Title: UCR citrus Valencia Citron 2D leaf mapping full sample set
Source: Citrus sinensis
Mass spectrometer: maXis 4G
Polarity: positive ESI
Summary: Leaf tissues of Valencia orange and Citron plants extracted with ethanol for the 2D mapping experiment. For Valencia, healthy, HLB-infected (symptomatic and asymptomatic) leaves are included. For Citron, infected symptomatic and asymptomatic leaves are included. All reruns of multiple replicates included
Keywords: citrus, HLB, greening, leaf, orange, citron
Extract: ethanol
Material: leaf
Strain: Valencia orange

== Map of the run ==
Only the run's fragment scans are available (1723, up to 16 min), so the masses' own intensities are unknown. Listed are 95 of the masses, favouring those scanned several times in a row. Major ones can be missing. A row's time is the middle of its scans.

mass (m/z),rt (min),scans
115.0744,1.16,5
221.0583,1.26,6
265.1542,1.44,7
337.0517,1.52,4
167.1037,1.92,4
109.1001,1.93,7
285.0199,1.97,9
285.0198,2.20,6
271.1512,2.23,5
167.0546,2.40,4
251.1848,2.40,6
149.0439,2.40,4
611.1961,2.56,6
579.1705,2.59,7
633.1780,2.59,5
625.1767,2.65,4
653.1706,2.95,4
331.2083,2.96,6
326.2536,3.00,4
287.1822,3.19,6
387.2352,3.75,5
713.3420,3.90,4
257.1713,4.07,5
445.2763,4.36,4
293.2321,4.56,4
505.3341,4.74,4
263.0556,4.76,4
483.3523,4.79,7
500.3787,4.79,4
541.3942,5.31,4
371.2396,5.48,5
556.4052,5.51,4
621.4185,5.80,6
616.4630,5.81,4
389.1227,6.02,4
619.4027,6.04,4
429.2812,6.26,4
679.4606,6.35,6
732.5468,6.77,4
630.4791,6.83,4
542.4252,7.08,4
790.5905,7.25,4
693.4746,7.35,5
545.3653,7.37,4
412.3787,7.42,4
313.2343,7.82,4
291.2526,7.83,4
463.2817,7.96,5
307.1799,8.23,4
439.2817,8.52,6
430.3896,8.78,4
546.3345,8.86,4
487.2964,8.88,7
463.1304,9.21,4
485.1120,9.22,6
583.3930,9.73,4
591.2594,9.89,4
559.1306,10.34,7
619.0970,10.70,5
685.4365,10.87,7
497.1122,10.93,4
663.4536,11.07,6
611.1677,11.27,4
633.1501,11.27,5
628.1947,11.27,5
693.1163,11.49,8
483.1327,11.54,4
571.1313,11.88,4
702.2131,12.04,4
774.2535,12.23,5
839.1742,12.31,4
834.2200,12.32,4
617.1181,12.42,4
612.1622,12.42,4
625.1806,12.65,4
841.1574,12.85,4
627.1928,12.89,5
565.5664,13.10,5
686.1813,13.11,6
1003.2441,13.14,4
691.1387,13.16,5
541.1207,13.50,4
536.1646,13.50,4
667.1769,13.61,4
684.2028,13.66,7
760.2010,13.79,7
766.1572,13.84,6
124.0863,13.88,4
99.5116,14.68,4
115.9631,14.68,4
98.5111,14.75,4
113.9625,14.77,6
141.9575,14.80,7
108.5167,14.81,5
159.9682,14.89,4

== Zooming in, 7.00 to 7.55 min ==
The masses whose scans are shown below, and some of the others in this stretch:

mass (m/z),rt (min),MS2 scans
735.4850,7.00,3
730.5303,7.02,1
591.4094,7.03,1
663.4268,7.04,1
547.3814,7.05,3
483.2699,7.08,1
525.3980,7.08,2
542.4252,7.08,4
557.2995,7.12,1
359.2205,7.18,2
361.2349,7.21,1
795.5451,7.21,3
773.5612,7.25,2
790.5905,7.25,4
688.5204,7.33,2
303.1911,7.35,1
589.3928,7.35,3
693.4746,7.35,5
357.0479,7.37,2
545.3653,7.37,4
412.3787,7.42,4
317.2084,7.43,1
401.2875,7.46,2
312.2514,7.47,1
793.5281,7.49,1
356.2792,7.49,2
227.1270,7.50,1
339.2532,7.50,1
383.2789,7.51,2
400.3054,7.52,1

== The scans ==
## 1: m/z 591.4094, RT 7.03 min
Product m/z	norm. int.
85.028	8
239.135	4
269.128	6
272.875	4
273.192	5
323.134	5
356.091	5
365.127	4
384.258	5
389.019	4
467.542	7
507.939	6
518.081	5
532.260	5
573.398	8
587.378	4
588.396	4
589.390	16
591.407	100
Precursor loses H2O to 573.398. Fragments with one fitting formula: 85.028 C4H5O2+.

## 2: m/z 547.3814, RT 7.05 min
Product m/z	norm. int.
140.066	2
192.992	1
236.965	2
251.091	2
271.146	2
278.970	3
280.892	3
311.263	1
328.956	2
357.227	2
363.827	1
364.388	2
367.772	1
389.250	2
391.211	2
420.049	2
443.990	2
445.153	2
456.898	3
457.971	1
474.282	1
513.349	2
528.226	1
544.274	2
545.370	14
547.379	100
Best ion formula, uncertain: C27H56NaO9+. Another ion of the same compound would help confirm this.

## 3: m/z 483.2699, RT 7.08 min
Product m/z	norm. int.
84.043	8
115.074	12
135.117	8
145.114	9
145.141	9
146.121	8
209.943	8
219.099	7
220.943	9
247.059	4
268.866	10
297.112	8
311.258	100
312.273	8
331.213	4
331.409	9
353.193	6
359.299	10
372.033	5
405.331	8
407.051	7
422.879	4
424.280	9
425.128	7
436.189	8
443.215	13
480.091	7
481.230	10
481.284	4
Ion C22H44O9P+, likely [M+H]+ of C22H43O9P; structure open. Class: Glycerophospholipids. This scan alone may not settle the call.
Peak formulas, by exact mass: 353.193 C19H29O6+; 311.258 C19H35O3+; 135.117 C10H15+; 115.074 C6H11O2+

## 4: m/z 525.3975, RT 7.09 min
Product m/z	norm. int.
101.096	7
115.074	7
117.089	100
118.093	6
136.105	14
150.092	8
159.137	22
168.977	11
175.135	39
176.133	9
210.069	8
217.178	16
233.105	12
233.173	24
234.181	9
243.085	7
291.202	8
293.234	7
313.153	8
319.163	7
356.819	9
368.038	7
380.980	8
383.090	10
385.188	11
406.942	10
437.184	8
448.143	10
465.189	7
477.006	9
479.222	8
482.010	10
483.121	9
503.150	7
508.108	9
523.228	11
Best ion formula, uncertain: C27H57O9+. This scan alone may not settle the call. Some main peaks are unassigned, so the spectrum may be mixed.

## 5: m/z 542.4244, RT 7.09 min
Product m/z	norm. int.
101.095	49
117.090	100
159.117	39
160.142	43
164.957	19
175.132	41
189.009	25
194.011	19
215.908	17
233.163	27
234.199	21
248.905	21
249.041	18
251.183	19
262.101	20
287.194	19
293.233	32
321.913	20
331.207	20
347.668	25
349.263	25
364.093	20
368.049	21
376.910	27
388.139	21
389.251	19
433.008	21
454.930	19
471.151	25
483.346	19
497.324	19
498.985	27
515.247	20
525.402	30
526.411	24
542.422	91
Best ion formula, uncertain: C27H60NO9+. Another ion of the same compound would help confirm this. Some main peaks are unassigned, so the spectrum may be mixed.

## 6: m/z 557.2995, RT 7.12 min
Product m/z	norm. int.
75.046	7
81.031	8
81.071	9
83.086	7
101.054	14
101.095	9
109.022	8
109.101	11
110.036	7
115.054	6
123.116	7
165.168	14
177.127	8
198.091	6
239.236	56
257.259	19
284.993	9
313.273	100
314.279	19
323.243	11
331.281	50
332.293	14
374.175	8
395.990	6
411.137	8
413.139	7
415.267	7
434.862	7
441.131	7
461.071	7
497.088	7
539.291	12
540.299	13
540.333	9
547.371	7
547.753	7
Likely the lipid SQMG 16:0 (C25H48O11S, [M+H]+).
Peak formulas, by exact mass: 539.291 C25H47O10S+ (H2O lost); 415.267 C22H39O7+; 331.281 C19H39O4+; 323.243 C16H35O6+; 313.273 C19H37O3+; 239.236 C16H31O+; 177.127 C12H17O+; 123.116 C9H15+; 115.054 C9H7+; 109.101 C8H13+; 101.095 C6H13O+; 83.086 C6H11+; 81.071 C6H9+

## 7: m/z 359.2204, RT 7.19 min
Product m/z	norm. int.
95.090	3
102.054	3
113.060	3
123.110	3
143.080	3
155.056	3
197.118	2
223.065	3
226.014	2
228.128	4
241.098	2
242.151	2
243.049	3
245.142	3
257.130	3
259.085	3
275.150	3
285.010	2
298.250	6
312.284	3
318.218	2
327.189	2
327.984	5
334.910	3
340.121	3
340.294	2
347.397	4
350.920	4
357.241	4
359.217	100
Best ion formula, uncertain: C20H32NaO4+. This scan alone may not settle the call.

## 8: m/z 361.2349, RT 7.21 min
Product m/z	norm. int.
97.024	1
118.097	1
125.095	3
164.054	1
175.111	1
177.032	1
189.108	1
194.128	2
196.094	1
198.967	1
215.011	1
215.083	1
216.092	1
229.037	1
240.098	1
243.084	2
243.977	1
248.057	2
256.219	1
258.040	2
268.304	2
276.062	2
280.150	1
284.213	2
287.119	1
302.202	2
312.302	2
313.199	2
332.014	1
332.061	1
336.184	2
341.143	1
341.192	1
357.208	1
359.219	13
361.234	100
Best ion formula, uncertain: C20H34NaO4+. This scan alone may not settle the call.

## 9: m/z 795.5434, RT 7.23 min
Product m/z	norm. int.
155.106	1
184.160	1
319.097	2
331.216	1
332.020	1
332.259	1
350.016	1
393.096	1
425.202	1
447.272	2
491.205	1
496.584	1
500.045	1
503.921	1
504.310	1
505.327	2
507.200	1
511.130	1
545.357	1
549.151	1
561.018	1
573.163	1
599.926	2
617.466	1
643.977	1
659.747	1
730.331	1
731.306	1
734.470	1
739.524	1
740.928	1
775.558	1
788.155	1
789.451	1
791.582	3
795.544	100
Best ion formula, uncertain: C39H80NaO14+. Another ion of the same compound would help confirm this.

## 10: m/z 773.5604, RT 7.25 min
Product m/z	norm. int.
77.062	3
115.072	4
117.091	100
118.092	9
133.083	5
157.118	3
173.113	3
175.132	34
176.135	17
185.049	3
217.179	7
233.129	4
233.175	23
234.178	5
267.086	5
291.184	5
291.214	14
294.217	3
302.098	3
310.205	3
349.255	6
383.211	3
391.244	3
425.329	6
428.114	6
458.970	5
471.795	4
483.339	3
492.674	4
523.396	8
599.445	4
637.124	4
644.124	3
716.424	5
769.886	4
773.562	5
Ion C39H81O14+, likely [M+H]+ of C39H80O14; structure open. Class: Organooxygen compounds.
Peak formulas, by exact mass: 773.562 C39H81O14+ (precursor); 349.255 C18H37O6+; 291.214 C15H31O5+; 267.086 C13H15O6+; 233.175 C12H25O4+; 217.179 C12H25O3+; 175.132 C9H19O3+; 117.091 C6H13O2+
Structure candidates for C39H80O14 [M+H]+, most likely first: CC(O)COC(C)COC(C)COC(C)COC(C)COC(C)COC(C)COC(C)COC(C)COC(C)COC(C)COC(C)COC(C)CO 38%; other 62%

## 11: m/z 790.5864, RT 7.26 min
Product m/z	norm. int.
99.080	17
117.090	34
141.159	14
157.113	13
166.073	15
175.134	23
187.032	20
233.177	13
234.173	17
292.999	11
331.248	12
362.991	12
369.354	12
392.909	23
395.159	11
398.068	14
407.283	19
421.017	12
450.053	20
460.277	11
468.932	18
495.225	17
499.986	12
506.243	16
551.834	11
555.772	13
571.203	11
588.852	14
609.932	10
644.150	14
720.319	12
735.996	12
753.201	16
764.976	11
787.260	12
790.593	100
Elutes with scan 10, and together they fit one molecule, C39H80O14, as [M+H]+ there and [M+NH4]+ here. The ion is then C39H84NO14+.

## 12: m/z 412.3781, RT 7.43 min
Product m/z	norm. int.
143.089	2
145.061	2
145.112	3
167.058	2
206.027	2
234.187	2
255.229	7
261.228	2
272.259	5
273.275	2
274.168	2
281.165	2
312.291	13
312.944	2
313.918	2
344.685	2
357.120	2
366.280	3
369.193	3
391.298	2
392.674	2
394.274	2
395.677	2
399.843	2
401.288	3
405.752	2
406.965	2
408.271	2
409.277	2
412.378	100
Best ion formula, uncertain: C25H50NO3+.

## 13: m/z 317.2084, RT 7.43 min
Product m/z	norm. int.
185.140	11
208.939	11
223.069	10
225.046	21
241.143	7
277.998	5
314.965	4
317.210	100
Best ion formula, uncertain: C18H30NaO3+. Another ion of the same compound would help confirm this.

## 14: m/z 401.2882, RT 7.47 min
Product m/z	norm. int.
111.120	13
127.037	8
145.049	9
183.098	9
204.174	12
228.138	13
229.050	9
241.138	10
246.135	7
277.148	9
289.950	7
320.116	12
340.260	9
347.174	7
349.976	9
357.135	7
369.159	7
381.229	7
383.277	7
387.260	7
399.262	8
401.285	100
Best ion formula, uncertain: C22H41O6+. Another ion of the same compound would help confirm this.

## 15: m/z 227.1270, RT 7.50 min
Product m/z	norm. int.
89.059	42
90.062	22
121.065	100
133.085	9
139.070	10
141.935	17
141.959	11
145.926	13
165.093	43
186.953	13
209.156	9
Best ion formula, uncertain: C12H19O4+. May be an in-source fragment.
Peak formulas, by exact mass: 133.085 C6H13O3+ (C6H6O lost); 121.065 C8H9O+; 89.059 C4H9O2+

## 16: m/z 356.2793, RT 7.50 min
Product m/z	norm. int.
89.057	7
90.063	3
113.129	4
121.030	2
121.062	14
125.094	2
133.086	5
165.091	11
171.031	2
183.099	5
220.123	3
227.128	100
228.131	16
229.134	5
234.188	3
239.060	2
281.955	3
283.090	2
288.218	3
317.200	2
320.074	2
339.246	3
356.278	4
Best ion formula, uncertain: C20H38NO4+. This scan alone may not settle the call.
Peak formulas, by exact mass: 356.278 C20H38NO4+ (precursor); 227.128 C12H19O4+; 165.091 C10H13O2+

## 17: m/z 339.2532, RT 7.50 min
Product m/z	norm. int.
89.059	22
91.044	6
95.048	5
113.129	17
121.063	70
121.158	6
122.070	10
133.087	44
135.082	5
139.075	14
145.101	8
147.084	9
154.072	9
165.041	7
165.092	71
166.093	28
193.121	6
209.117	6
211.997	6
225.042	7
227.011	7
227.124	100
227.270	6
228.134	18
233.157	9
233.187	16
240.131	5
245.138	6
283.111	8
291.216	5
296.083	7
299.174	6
Best ion formula, uncertain: C20H35O4+. Another ion of the same compound would help confirm this.

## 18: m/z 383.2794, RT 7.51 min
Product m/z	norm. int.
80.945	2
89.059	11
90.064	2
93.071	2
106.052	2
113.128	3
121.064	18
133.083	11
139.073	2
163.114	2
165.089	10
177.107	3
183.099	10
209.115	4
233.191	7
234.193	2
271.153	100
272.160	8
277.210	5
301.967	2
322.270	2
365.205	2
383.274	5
[M+H]+ of C22H38O5; best candidate, uncertain: Triton X-45(n=4), CC(C)(C)CC(C)(C)c1ccc(OCCOCCOCCOCCO)cc1. Class: Benzene and substituted derivatives.
Peak formulas, by exact mass: 383.274 C22H39O5+ (precursor); 271.153 C14H23O5+; 233.191 C16H25O+; 209.115 C12H17O3+; 165.089 C10H13O2+; 121.064 C8H9O+
Structure candidates for C22H38O5 [M+H]+, most likely first: Triton X-45(n=4), CC(C)(C)CC(C)(C)c1ccc(OCCOCCOCCOCCO)cc1 64%; other 36%

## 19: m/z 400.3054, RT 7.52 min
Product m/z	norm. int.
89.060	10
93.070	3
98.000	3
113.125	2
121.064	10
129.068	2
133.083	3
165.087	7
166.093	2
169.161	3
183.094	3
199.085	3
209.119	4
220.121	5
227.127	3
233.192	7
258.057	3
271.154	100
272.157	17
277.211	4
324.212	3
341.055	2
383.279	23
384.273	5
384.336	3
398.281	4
Appears at about the same time as scan 18, and the two masses fit one molecule, C22H38O5, as [M+H]+ there and [M+NH4]+ here. That would make the ion C22H42NO5+.
Peak formulas, by exact mass: 384.273 C21H38NO5+ (CH4 lost); 383.279 C22H39O5+ (NH3 lost); 271.154 C14H23O5+; 121.064 C8H9O+
Structure candidates for C22H38O5 [M+NH4]+, most likely first: Triton X-45(n=4), CC(C)(C)CC(C)(C)c1ccc(OCCOCCOCCOCCO)cc1 52%; CCCCCC(C)(C)c1ccc(OCCOCCOCCOCCO)cc1 3%; other 45%

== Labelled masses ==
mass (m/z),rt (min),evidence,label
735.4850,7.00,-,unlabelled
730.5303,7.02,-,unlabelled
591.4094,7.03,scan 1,unlabelled
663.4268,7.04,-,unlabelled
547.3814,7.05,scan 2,tentatively C27H56NaO9+
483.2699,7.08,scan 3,probably C22H43O9P [M+H]+
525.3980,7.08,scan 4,tentatively C27H57O9+ (the spectrum may be mixed)
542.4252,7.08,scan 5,tentatively C27H60NO9+ (the spectrum may be mixed)
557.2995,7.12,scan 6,"likely SQMG 16:0, C25H48O11S [M+H]+"
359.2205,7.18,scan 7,tentatively C20H32NaO4+
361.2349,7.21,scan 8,tentatively C20H34NaO4+
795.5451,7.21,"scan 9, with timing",probably [M+Na]+ of the molecule that gives 773.5612 (C39H80O14)
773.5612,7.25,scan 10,probably C39H80O14 [M+H]+
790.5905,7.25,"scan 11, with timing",probably [M+NH4]+ of the molecule that gives 773.5612 (C39H80O14)
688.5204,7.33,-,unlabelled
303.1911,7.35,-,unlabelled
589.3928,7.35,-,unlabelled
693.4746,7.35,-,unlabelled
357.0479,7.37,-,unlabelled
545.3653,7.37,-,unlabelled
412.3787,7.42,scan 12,tentatively C25H50NO3+
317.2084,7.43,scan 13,tentatively C18H30NaO3+
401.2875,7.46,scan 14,tentatively C22H41O6+
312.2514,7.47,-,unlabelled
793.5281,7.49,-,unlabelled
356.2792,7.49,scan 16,tentatively C20H38NO4+
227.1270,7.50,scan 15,tentatively C12H19O4+
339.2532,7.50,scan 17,tentatively C20H35O4+
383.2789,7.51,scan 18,"tentatively Triton X-45(n=4), C22H38O5 [M+H]+, usually a lab contaminant"
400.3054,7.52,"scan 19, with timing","probably [M+NH4]+ of the molecule that gives 383.2789 (tentatively Triton X-45(n=4)), usually a lab contaminant"

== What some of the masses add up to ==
- At 7.25 min, 3 masses probably come from one molecule, C39H80O14: 773.5612 [M+H]+, 795.5451 [M+Na]+ and 790.5905 [M+NH4]+.
- At 7.51 min, 2 masses probably come from one molecule, tentatively Triton X-45(n=4) (C22H38O5), usually a lab contaminant: 383.2789 [M+H]+ and 400.3054 [M+NH4]+.